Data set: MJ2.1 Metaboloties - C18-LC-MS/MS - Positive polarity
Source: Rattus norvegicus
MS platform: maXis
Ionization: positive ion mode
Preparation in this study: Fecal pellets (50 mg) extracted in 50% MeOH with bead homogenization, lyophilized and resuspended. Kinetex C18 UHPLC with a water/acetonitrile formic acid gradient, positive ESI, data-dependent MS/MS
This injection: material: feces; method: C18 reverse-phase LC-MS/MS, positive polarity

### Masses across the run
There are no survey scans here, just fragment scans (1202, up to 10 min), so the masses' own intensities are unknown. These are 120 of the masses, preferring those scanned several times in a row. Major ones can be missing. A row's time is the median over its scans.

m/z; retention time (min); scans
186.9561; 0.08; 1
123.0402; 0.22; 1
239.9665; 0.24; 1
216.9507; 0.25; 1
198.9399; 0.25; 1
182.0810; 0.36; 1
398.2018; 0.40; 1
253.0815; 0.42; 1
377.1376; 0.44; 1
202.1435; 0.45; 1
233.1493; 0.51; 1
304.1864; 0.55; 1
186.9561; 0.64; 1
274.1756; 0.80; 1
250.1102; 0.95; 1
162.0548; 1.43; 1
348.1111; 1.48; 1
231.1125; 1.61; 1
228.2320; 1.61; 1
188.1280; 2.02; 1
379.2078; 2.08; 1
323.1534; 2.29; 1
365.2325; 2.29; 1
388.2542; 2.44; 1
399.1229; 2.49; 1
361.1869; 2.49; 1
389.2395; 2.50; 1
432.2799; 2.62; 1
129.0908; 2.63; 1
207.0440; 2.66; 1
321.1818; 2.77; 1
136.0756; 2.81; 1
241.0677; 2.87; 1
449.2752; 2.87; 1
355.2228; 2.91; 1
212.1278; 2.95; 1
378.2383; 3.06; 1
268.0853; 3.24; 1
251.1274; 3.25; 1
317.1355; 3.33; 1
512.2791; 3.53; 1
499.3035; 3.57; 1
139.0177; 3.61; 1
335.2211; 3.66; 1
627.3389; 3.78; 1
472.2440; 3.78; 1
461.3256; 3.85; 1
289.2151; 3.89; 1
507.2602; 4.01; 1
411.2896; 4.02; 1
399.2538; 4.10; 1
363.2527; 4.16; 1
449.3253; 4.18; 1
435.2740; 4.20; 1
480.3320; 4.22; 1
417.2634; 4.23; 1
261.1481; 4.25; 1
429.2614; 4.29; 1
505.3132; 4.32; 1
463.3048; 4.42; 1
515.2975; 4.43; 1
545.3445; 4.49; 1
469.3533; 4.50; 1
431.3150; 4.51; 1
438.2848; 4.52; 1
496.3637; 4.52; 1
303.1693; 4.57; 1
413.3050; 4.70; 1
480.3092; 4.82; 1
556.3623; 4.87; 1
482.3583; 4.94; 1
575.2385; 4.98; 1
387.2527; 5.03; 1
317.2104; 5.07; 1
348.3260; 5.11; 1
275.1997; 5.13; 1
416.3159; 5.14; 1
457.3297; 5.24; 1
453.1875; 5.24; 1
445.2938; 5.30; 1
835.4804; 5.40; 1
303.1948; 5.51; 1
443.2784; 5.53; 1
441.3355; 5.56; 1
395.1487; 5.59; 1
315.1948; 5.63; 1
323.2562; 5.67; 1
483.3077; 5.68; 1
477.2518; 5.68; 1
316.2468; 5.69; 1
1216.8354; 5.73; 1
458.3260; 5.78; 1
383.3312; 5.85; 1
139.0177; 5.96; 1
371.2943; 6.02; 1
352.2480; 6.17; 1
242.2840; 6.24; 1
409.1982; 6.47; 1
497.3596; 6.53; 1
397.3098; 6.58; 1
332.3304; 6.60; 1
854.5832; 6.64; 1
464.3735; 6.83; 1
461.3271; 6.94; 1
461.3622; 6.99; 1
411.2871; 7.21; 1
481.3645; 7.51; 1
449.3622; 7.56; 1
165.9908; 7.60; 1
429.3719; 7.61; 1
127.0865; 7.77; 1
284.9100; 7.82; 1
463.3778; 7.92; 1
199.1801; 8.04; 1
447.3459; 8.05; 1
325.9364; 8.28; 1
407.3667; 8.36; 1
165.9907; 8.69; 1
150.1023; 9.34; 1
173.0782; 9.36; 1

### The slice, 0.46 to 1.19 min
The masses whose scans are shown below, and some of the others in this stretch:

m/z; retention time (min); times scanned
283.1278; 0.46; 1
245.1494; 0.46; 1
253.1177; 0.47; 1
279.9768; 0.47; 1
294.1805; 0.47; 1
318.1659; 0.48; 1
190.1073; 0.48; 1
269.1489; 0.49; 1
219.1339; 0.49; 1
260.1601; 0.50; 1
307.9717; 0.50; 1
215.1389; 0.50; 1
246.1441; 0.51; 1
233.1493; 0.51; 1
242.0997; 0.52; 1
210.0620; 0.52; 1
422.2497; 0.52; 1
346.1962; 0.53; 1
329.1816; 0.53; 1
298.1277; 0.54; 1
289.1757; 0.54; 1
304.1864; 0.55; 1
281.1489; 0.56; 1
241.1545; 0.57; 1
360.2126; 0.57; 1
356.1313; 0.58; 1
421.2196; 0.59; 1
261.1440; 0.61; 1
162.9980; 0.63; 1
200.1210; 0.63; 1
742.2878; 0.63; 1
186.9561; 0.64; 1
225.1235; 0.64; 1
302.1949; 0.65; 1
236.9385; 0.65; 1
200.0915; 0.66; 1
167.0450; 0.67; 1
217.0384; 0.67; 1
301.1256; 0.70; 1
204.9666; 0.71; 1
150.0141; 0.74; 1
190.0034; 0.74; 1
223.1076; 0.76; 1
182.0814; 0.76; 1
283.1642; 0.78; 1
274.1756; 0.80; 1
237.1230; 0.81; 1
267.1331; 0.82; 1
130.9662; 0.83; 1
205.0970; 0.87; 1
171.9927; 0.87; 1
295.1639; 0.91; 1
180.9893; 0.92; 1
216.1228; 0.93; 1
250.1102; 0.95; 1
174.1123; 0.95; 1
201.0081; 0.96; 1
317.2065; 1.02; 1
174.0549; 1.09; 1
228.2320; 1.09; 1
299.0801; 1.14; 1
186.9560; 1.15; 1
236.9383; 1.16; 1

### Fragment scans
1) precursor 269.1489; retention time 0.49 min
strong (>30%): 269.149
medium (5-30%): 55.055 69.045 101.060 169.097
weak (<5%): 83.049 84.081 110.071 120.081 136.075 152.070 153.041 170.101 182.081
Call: Tentative formulas, best first: C13H21N2O4+, score 0.73. Top candidate: [M+H]+ of C13H20N2O4. Under C13H21N2O4+: assigned product ions: 182.081 C9H12NO3+, 169.097 C8H13N2O2+, 152.070 C8H10NO2+, 136.075 C8H10NO+, 120.081 C8H10N+, 101.060 C5H9O2+, 84.081 C5H10N+, 83.049 C5H7O+, 69.045 C3H5N2+, 55.055 C4H7+. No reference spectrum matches.

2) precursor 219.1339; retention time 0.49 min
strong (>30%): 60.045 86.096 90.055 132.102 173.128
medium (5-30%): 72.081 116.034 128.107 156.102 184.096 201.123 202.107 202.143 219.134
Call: [M+H]+, C9H18N2O4, CC(C)CC(NC(=O)C(N)CO)C(=O)O, Serylleucine [level 2] Ambiguous: Ser-Ile (CCC(C)C(NC(=O)C(N)CO)C(=O)O) fits too. (Organic acids and derivatives > Carboxylic acids and derivatives).
Peaks:
  m/z 60.045 C2H6NO+
  m/z 72.081 C4H10N+
  m/z 86.096 C5H12N+
  m/z 128.107 C7H14NO+
  m/z 132.102 C6H14NO2+
  m/z 173.128 C8H17N2O2+
  m/z 201.123 C9H17N2O3+
  m/z 219.134 C9H19N2O4+ (precursor)

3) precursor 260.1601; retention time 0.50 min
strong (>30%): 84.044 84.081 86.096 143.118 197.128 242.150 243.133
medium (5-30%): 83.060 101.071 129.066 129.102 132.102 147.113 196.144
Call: C11H22N3O4+; most likely C11H21N3O4 as [M+H]+. No structure assigned. Class: Carboxylic acids and derivatives.
Structure candidates for C11H21N3O4 [M+H]+, most likely first:
  Gln-Ile, CCC(C)C(NC(=O)C(N)CCC(N)=O)C(=O)O: 10%
  Gln-Leu, CC(C)CC(NC(=O)C(N)CCC(N)=O)C(=O)O: 6%
  not listed: 84%
Peaks:
  m/z 83.060 C4H7N2+
  m/z 84.044 C4H6NO+
  m/z 84.081 C5H10N+
  m/z 86.096 C5H12N+
  m/z 101.071 C4H9N2O+
  m/z 129.066 C5H9N2O2+
  m/z 129.102 C6H13N2O+
  m/z 132.102 C6H14NO2+
  m/z 143.118 C7H15N2O+
  m/z 147.113 C6H15N2O2+
  m/z 196.144 C10H18N3O+
  m/z 197.128 C10H17N2O2+
  m/z 242.150 C11H20N3O3+
  m/z 243.133 C11H19N2O4+

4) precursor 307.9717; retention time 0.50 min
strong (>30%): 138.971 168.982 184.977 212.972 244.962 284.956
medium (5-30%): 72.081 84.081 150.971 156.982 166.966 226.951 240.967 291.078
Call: Reads as inorganic or metal-containing ion.

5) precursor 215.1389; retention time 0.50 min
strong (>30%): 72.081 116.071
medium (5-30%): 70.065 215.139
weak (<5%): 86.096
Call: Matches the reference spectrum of Valylproline. Formula C10H18N2O3, ion [M+H]+, structure CC(C)C(N)C(=O)N1CCCC1C(=O)O. Class: Carboxylic acids and derivatives.
Peaks:
  m/z 70.065 C4H8N+ pyrrolinium (proline/pyrrolidine immonium)
  m/z 72.081 C4H10N+ valine immonium
  m/z 86.096 C5H12N+
  m/z 116.071 C5H10NO2+
  m/z 215.139 C10H19N2O3+ (precursor)

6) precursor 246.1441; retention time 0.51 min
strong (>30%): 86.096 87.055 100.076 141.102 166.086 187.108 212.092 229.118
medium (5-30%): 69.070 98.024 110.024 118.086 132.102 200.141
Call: C10H20N3O4+; most likely C10H19N3O4 as [M+H]+. No structure assigned. Class: Carboxylic acids and derivatives.
Structure candidates for C10H19N3O4 [M+H]+, most likely first:
  Asparaginyl-Isoleucine, CCC(C)C(NC(=O)C(N)CC(N)=O)C(=O)O: 11%
  Asn-Leu, CC(C)CC(NC(=O)C(N)CC(N)=O)C(=O)O: 5%
  not listed: 84%
Peaks:
  m/z 69.070 C5H9+
  m/z 86.096 C5H12N+
  m/z 87.055 C3H7N2O+
  m/z 98.024 C4H4NO2+
  m/z 100.076 C5H10NO+
  m/z 110.024 C5H4NO2+
  m/z 118.086 C5H12NO2+
  m/z 132.102 C6H14NO2+
  m/z 141.102 C7H13N2O+
  m/z 166.086 C9H12NO2+
  m/z 187.108 C8H15N2O3+
  m/z 229.118 C10H17N2O4+

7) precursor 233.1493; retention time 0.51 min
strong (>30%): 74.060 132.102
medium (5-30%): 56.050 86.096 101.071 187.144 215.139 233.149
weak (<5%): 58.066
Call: C10H21N2O4+; most likely C10H20N2O4 as [M+H]+. No structure assigned. Class: Carboxylic acids and derivatives.
Peaks:
  m/z 56.050 C3H6N+
  m/z 74.060 C3H8NO+
  m/z 86.096 C5H12N+
  m/z 101.071 C4H9N2O+
  m/z 132.102 C6H14NO2+
  m/z 187.144 C9H19N2O2+
  m/z 215.139 C10H19N2O3+
  m/z 233.149 C10H21N2O4+ (precursor)

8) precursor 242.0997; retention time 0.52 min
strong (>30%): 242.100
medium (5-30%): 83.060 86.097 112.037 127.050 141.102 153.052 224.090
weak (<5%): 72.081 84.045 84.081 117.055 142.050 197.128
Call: Composition C9H17NNaO5+; not identified further.
Peaks:
  m/z 72.081 C4H10N+
  m/z 84.045 C4H6NO+
  m/z 84.081 C5H10N+
  m/z 86.097 C5H12N+
  m/z 112.037 C3H7NNaO2+
  m/z 117.055 C5H9O3+
  m/z 142.050 C6H8NO3+
  m/z 153.052 C6H10NaO3+
  m/z 224.090 C9H15NNaO4+
  m/z 242.100 C9H17NNaO5+ (precursor)

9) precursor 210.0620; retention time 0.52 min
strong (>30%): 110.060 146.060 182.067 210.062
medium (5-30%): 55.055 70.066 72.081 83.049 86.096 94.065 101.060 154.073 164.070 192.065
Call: Tentative composition C7H8N5O3+. The call may need more than this one scan.
Structure candidates for C7H7N5O3 [M+H]+, most likely first:
  2-amino-8-methyl-3,5-dihydropteridine-4,6,7-trione, Cn1c(=O)c(=O)[nH]c2c(=O)[nH]c(N)nc21: 12%
  2-amino-3-methyl-5,8-dihydropteridine-4,6,7-trione, Cn1c(N)nc2[nH]c(=O)c(=O)[nH]c2c1=O: 5%
  not listed: 83%
Peaks:
  m/z 55.055 C4H7+
  m/z 70.066 C4H8N+
  m/z 154.073 C5H8N5O+
  m/z 182.067 C6H8N5O2+
  m/z 210.062 C7H8N5O3+ (precursor)

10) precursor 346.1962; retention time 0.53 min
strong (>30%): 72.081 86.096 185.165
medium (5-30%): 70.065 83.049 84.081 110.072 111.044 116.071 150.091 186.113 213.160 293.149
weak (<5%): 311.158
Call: C15H28N3O6+; most likely C15H27N3O6 as [M+H]+. No structure assigned. Class: Polypeptides.
Structure candidates for C15H27N3O6 [M+H]+, most likely first:
  Val-Leu-Asp, CC(C)CC(NC(=O)C(N)C(C)C)C(=O)NC(CC(=O)O)C(=O)O: 7%
  Val-Ile-Asp, CCC(C)C(NC(=O)C(N)C(C)C)C(=O)NC(CC(=O)O)C(=O)O: 4%
  not listed: 89%
Peaks:
  m/z 70.065 C4H8N+
  m/z 72.081 C4H10N+
  m/z 83.049 C5H7O+
  m/z 84.081 C5H10N+
  m/z 86.096 C5H12N+
  m/z 110.072 C5H8N3+
  m/z 111.044 C6H7O2+
  m/z 116.071 C5H10NO2+
  m/z 150.091 C9H12NO+
  m/z 185.165 C10H21N2O+
  m/z 186.113 C9H16NO3+
  m/z 213.160 C11H21N2O2+
  m/z 293.149 C15H21N2O4+

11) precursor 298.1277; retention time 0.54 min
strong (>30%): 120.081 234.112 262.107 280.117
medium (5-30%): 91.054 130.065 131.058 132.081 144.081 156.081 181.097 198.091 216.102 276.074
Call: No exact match. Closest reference: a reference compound, O=CC(NC(Cc1ccccc1)C(=O)O)C(O)C(O)C(O)CO ([M+H]+ 328.1391), shifted by -30.0106 (-CH2O). Likely C14H19NO6, observed as [M+H]+. The scaffold is a hypothesis.
Peaks:
  m/z 91.054 C7H7+
  m/z 120.081 C8H10N+
  m/z 130.065 C9H8N+
  m/z 132.081 C9H10N+
  m/z 144.081 C10H10N+
  m/z 156.081 C11H10N+
  m/z 198.091 C13H12NO+
  m/z 216.102 C13H14NO2+
  m/z 234.112 C13H16NO3+
  m/z 262.107 C14H16NO4+
  m/z 280.117 C14H18NO5+

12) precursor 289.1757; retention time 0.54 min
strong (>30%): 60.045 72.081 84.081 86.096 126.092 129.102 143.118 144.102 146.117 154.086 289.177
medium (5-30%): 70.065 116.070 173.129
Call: C13H25N2O5+; most likely C13H24N2O5 as [M+H]+. No structure assigned. Class: Carboxylic acids and derivatives.
Peaks:
  m/z 60.045 C2H6NO+
  m/z 70.065 C4H8N+
  m/z 72.081 C4H10N+
  m/z 84.081 C5H10N+
  m/z 86.096 C5H12N+
  m/z 116.070 C5H10NO2+
  m/z 126.092 C7H12NO+
  m/z 129.102 C6H13N2O+
  m/z 143.118 C7H15N2O+
  m/z 144.102 C7H14NO2+
  m/z 146.117 C7H16NO2+
  m/z 154.086 C8H12NO2+
  m/z 173.129 C8H17N2O2+
  m/z 289.177 C13H25N2O5+ (precursor)

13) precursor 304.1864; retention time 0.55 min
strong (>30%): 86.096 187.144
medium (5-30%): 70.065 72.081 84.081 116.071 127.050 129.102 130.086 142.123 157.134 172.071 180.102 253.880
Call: C13H26N3O5+; most likely C13H25N3O5 as [M+H]+. No structure assigned.
Structure candidates for C13H25N3O5 [M+H]+, most likely first:
  Leu-Ala-Thr, CC(C)CC(N)C(=O)NC(C)C(=O)NC(C(=O)O)C(C)O: 10%
  Ile-Thr-Ala, CCC(C)C(N)C(=O)NC(C(=O)NC(C)C(=O)O)C(C)O: 6%
  Ile-Ala-Thr, CCC(C)C(N)C(=O)NC(C)C(=O)NC(C(=O)O)C(C)O: 6%
  Thr-Ile-Ala, CCC(C)C(NC(=O)C(N)C(C)O)C(=O)NC(C)C(=O)O: 6%
  not listed: 72%
Peaks:
  m/z 70.065 C4H8N+
  m/z 72.081 C4H10N+
  m/z 84.081 C5H10N+
  m/z 86.096 C5H12N+
  m/z 116.071 C5H10NO2+
  m/z 127.050 C5H7N2O2+
  m/z 129.102 C6H13N2O+
  m/z 130.086 C6H12NO2+
  m/z 142.123 C8H16NO+
  m/z 157.134 C8H17N2O+
  m/z 172.071 C6H10N3O3+
  m/z 180.102 C10H14NO2+
  m/z 187.144 C9H19N2O2+

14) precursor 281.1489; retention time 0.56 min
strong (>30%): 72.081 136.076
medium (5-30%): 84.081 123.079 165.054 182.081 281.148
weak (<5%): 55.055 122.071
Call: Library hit: Val-Tyr; C14H20N2O4; [M+H]+; CC(C)C(N)C(=O)NC(Cc1ccc(O)cc1)C(=O)O. Class: Organic acids and derivatives / Carboxylic acids and derivatives.
Peaks:
  m/z 55.055 C4H7+
  m/z 72.081 C4H10N+ valine immonium
  m/z 136.076 C8H10NO+ tyrosine immonium
  m/z 165.054 C9H9O3+
  m/z 182.081 C9H12NO3+
  m/z 281.148 C14H21N2O4+ (precursor)

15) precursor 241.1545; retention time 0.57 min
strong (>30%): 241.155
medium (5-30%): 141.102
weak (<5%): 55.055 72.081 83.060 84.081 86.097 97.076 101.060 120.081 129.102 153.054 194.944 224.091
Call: Composition C12H21N2O3+; not identified further.
Peaks:
  m/z 55.055 C4H7+
  m/z 72.081 C4H10N+
  m/z 83.060 C4H7N2+
  m/z 84.081 C5H10N+
  m/z 86.097 C5H12N+
  m/z 97.076 C5H9N2+
  m/z 101.060 C5H9O2+
  m/z 120.081 C8H10N+
  m/z 129.102 C6H13N2O+
  m/z 141.102 C7H13N2O+
  m/z 153.054 C8H9O3+
  m/z 241.155 C12H21N2O3+ (precursor)

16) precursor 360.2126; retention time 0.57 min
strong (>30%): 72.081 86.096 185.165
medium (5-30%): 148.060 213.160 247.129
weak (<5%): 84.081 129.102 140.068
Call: C16H30N3O6+; most likely C16H29N3O6 as [M+H]+. No structure assigned. Class: Polypeptides.
Structure candidates for C16H29N3O6 [M+H]+, most likely first:
  Ile-Val-Glu, CCC(C)C(N)C(=O)NC(C(=O)NC(CCC(=O)O)C(=O)O)C(C)C: 48%
  Leu-Val-Glu, CC(C)CC(N)C(=O)NC(C(=O)NC(CCC(=O)O)C(=O)O)C(C)C: 6%
  Val-Ile-Glu, CCC(C)C(NC(=O)C(N)C(C)C)C(=O)NC(CCC(=O)O)C(=O)O: 4%
  not listed: 42%
Peaks:
  m/z 72.081 C4H10N+
  m/z 86.096 C5H12N+
  m/z 148.060 C5H10NO4+
  m/z 185.165 C10H21N2O+
  m/z 213.160 C11H21N2O2+
  m/z 247.129 C10H19N2O5+

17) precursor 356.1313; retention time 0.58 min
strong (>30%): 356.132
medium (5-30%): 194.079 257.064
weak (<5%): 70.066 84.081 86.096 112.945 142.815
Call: Composition C14H23NNaO8+; not identified further. Another ion of the same compound would help confirm this.
Peaks:
  m/z 70.066 C4H8N+
  m/z 84.081 C5H10N+
  m/z 86.096 C5H12N+
  m/z 194.079 C8H13NNaO3+
  m/z 257.064 C9H14NaO7+
  m/z 356.132 C14H23NNaO8+ (precursor)

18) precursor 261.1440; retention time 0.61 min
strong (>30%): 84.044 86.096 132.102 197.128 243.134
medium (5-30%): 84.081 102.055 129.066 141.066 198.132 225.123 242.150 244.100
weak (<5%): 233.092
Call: C11H21N2O5+; most likely C11H20N2O5 as [M+H]+. No structure assigned. Class: Carboxylic acids and derivatives.
Structure candidates for C11H20N2O5 [M+H]+, most likely first:
  glutamylisoleucine, CCC(C)C(NC(=O)C(N)CCC(=O)O)C(=O)O: 43%
  Glu-Leu, CC(C)CC(NC(=O)C(N)CCC(=O)O)C(=O)O: 3%
  gamma-Glu-Ile, CCC(C)C(NC(=O)CCC(N)C(=O)O)C(=O)O: 3%
  not listed: 51%
Peaks:
  m/z 84.044 C4H6NO+
  m/z 84.081 C5H10N+
  m/z 86.096 C5H12N+
  m/z 102.055 C4H8NO2+
  m/z 129.066 C5H9N2O2+
  m/z 132.102 C6H14NO2+
  m/z 141.066 C6H9N2O2+
  m/z 197.128 C10H17N2O2+
  m/z 225.123 C11H17N2O3+
  m/z 243.134 C11H19N2O4+

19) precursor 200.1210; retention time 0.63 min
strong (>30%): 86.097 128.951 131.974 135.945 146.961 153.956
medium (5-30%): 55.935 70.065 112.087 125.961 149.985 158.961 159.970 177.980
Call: Low-mass fragments fit 112.087 C5H10N3+, 86.097 C5H12N+, 70.065 C4H8N+. Formula: undetermined. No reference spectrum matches.

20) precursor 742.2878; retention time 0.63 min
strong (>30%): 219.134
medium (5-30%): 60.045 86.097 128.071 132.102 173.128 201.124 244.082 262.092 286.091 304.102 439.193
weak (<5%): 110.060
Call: Low-mass fragments fit 173.128 C8H17N2O2+, 132.102 C6H14NO2+, 128.071 C6H10NO2+, 86.097 C5H12N+, 60.045 C2H6NO+. Tentative formulas, best first: C29H48N3O19+, score 0.17. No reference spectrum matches.

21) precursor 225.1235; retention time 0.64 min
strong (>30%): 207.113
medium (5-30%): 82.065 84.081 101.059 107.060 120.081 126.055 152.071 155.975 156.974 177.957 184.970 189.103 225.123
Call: Composition C11H17N2O3+; not identified further.
Peaks:
  m/z 82.065 C5H8N+
  m/z 84.081 C5H10N+
  m/z 101.059 C5H9O2+
  m/z 107.060 C6H7N2+
  m/z 120.081 C8H10N+
  m/z 126.055 C6H8NO2+
  m/z 152.071 C8H10NO2+
  m/z 189.103 C11H13N2O+
  m/z 207.113 C11H15N2O2+
  m/z 225.123 C11H17N2O3+ (precursor)

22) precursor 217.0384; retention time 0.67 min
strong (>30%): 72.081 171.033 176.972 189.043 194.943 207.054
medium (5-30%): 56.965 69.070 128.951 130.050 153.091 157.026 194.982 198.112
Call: Mass differences fit CO to 189.043, CH2O2 to 171.033. Low-mass fragments fit 130.050 C5H8NO3+, 69.070 C5H9+. Formula: undetermined. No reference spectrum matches.

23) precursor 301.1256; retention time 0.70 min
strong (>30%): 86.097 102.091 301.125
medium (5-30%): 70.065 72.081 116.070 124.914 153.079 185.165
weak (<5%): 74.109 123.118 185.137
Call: Low-mass fragments fit 116.070 C5H10NO2+, 102.091 C5H12NO+, 86.097 C5H12N+, 72.081 C4H10N+, 70.065 C4H8N+. Formula: undetermined. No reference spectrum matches.

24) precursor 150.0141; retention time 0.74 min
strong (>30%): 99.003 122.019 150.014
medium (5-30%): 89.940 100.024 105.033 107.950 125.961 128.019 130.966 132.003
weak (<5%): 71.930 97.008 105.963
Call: Mass differences fit H2O to 132.003, CO to 122.019. Formula: undetermined. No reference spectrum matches.

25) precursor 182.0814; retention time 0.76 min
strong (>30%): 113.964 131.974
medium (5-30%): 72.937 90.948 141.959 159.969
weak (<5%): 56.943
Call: Tentative composition C9H12NO3+. The call may need more than this one scan. Much of the strong signal is not assigned to this ion.

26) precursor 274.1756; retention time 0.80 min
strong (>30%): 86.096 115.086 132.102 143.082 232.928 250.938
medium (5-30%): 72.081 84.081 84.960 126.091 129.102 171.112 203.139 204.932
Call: C12H24N3O4+; most likely C12H23N3O4 as [M+H]+. No structure assigned.
Structure candidates for C12H23N3O4 [M+H]+, most likely first:
  Ala-Ala-Leu, CC(C)CC(NC(=O)C(C)NC(=O)C(C)N)C(=O)O: 19%
  Ala-Ala-Ile, CCC(C)C(NC(=O)C(C)NC(=O)C(C)N)C(=O)O: 14%
  not listed: 67%
Peaks:
  m/z 72.081 C4H10N+
  m/z 84.081 C5H10N+
  m/z 86.096 C5H12N+
  m/z 115.086 C5H11N2O+
  m/z 126.091 C7H12NO+
  m/z 129.102 C6H13N2O+
  m/z 132.102 C6H14NO2+
  m/z 143.082 C6H11N2O2+
  m/z 171.112 C8H15N2O2+
  m/z 203.139 C9H19N2O3+

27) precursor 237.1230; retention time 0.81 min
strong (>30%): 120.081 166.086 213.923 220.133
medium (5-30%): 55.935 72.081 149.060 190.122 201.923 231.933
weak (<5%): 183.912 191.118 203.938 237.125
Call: C12H17N2O3+; most likely C12H16N2O3 as [M+H]+. No structure assigned. Class: Carboxylic acids and derivatives.
Peaks:
  m/z 72.081 C4H10N+
  m/z 120.081 C8H10N+
  m/z 149.060 C9H9O2+
  m/z 166.086 C9H12NO2+
  m/z 191.118 C11H15N2O+
  m/z 237.125 C12H17N2O3+ (precursor)

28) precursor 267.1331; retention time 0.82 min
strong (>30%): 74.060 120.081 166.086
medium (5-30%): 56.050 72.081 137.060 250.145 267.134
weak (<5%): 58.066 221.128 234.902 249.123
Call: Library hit: H-Thr-Phe-OH; C13H18N2O4; [M+H]+; CC(O)C(N)C(=O)NC(Cc1ccccc1)C(=O)O. No standard was run, so an isomer is possible. Compound class: Carboxylic acids and derivatives.
Peaks:
  m/z 56.050 C3H6N+
  m/z 58.066 C3H8N+
  m/z 72.081 C4H10N+
  m/z 74.060 C3H8NO+
  m/z 120.081 C8H10N+ phenylalanine immonium
  m/z 137.060 C8H9O2+
  m/z 166.086 C9H12NO2+
  m/z 221.128 C12H17N2O2+
  m/z 249.123 C13H17N2O3+
  m/z 267.134 C13H19N2O4+ (precursor)

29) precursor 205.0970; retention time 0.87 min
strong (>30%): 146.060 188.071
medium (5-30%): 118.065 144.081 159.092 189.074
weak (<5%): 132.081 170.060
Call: Level 2: Tryptophan | C11H12N2O2 | [M+H]+ | NC(Cc1c[nH]c2ccccc12)C(=O)O The isomer O=C(O)CNCc1c[nH]c2ccccc12 fits about as well. (Indoles and derivatives).
Peaks:
  m/z 118.065 C8H8N+
  m/z 132.081 C9H10N+
  m/z 144.081 C10H10N+
  m/z 146.060 C9H8NO+
  m/z 159.092 C10H11N2+
  m/z 170.060 C11H8NO+
  m/z 188.071 C11H10NO2+

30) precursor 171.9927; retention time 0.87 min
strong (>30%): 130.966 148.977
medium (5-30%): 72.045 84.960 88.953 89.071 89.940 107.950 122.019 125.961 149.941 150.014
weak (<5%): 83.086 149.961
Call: Reads as inorganic or metal-containing ion.

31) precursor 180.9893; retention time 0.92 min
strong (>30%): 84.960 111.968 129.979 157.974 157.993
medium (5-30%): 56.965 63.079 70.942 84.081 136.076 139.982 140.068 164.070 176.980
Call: Reads as inorganic or metal-containing ion.

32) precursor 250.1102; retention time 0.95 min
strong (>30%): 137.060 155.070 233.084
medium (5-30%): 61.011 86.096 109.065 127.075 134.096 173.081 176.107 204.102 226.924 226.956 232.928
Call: C10H20NO4S+; most likely C10H16O4S as [M+NH4]+. No structure assigned.
Peaks:
  m/z 61.011 C2H5S+
  m/z 109.065 C7H9O+
  m/z 127.075 C7H11O2+
  m/z 137.060 C8H9O2+
  m/z 155.070 C8H11O3+
  m/z 173.081 C8H13O4+
  m/z 233.084 C10H17O4S+

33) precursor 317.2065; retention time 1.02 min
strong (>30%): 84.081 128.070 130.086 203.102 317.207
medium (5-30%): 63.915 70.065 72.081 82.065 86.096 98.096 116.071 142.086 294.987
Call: C15H29N2O5+; most likely C15H28N2O5 as [M+H]+. No structure assigned. Class: Carboxylic acids and derivatives.
Peaks:
  m/z 70.065 C4H8N+
  m/z 72.081 C4H10N+
  m/z 82.065 C5H8N+
  m/z 84.081 C5H10N+
  m/z 86.096 C5H12N+
  m/z 98.096 C6H12N+
  m/z 116.071 C5H10NO2+
  m/z 128.070 C6H10NO2+
  m/z 130.086 C6H12NO2+
  m/z 142.086 C7H12NO2+
  m/z 203.102 C8H15N2O4+
  m/z 317.207 C15H29N2O5+ (precursor)

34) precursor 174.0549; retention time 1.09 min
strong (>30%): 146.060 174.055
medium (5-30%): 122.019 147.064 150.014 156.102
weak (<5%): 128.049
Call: C10H8NO2+; most likely C10H7NO2 as [M+H]+. No structure assigned.
Structure candidates for C10H7NO2 [M+H]+, most likely first:
  2-quinolinecarboxylic acid, O=C(O)c1ccc2ccccc2n1: 38%
  not listed: 62%
Peaks:
  m/z 146.060 C9H8NO+
  m/z 174.055 C10H8NO2+ (precursor)

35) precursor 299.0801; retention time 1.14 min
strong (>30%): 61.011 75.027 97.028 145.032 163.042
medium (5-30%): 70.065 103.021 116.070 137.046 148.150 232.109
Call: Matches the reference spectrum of 5'-Methylthioinosine. Formula C11H14N4O4S, ion [M+H]+, structure CSCC1OC(n2cnc3c(=O)nc[nH]c32)C(O)C1O. (Nucleosides, nucleotides, and analogues > 5-deoxyribonucleosides).
Peaks:
  m/z 61.011 C2H5S+
  m/z 75.027 C3H7S+
  m/z 97.028 C5H5O2+
  m/z 103.021 C4H7OS+
  m/z 137.046 C5H5N4O+
  m/z 145.032 C6H9O2S+
  m/z 163.042 C6H11O3S+

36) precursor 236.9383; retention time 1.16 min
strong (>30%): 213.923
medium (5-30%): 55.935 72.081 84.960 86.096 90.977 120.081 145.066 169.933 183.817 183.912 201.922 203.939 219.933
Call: Reads as inorganic or metal-containing ion.

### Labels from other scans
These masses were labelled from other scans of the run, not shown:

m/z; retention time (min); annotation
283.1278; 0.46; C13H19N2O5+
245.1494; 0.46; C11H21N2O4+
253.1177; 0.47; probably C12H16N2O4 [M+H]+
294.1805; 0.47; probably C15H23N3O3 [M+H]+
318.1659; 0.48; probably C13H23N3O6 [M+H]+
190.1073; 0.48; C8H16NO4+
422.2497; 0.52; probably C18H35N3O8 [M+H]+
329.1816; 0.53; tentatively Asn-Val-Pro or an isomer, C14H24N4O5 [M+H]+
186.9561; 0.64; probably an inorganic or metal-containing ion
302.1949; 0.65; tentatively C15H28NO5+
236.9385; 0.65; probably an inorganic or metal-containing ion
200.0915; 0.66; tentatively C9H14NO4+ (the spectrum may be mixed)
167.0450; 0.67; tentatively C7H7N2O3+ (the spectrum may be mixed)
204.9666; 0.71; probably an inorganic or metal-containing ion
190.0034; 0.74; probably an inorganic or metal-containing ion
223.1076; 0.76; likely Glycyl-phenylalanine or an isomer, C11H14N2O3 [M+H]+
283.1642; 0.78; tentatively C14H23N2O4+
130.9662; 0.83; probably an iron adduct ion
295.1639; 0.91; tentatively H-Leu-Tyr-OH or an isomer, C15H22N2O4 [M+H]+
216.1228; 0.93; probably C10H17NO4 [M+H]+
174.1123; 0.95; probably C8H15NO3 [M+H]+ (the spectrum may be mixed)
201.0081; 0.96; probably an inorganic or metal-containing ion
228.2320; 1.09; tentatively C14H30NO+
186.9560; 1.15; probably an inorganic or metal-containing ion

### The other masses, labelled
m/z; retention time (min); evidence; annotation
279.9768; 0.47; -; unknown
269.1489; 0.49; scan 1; unknown
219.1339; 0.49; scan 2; putatively Serylleucine or an isomer, C9H18N2O4 [M+H]+
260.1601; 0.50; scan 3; probably C11H21N3O4 [M+H]+
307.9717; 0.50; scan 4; probably an inorganic or metal-containing ion
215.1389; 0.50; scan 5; putatively Valylproline, C10H18N2O3 [M+H]+
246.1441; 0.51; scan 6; probably C10H19N3O4 [M+H]+
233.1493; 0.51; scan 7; probably C10H20N2O4 [M+H]+
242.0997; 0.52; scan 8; C9H17NNaO5+
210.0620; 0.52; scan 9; tentatively C7H8N5O3+
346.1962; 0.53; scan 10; probably C15H27N3O6 [M+H]+
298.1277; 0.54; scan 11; probably C14H19NO6 [M+H]+
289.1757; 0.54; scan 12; probably C13H24N2O5 [M+H]+
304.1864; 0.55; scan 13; probably C13H25N3O5 [M+H]+
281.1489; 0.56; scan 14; putatively Val-Tyr, C14H20N2O4 [M+H]+
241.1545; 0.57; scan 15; C12H21N2O3+
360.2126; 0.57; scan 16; probably C16H29N3O6 [M+H]+
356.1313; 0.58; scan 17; probably C14H23NNaO8+
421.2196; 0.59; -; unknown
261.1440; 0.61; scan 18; probably C11H20N2O5 [M+H]+
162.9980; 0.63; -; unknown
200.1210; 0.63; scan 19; unknown
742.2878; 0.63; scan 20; unknown
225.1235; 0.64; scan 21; C11H17N2O3+
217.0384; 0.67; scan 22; unknown
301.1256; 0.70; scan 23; unknown
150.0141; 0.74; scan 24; unknown
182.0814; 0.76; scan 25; tentatively C9H12NO3+ (the spectrum may be mixed)
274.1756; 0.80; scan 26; probably C12H23N3O4 [M+H]+
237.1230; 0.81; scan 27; probably C12H16N2O3 [M+H]+
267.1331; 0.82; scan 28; putatively H-Thr-Phe-OH, C13H18N2O4 [M+H]+
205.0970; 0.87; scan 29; putatively Tryptophan or an isomer, C11H12N2O2 [M+H]+
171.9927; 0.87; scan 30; probably an inorganic or metal-containing ion
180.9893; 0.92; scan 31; probably an inorganic or metal-containing ion
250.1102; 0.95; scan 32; probably C10H16O4S [M+NH4]+
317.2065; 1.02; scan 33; probably C15H28N2O5 [M+H]+
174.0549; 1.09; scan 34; probably C10H7NO2 [M+H]+
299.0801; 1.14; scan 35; putatively 5'-Methylthioinosine, C11H14N4O4S [M+H]+
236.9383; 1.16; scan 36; probably an inorganic or metal-containing ion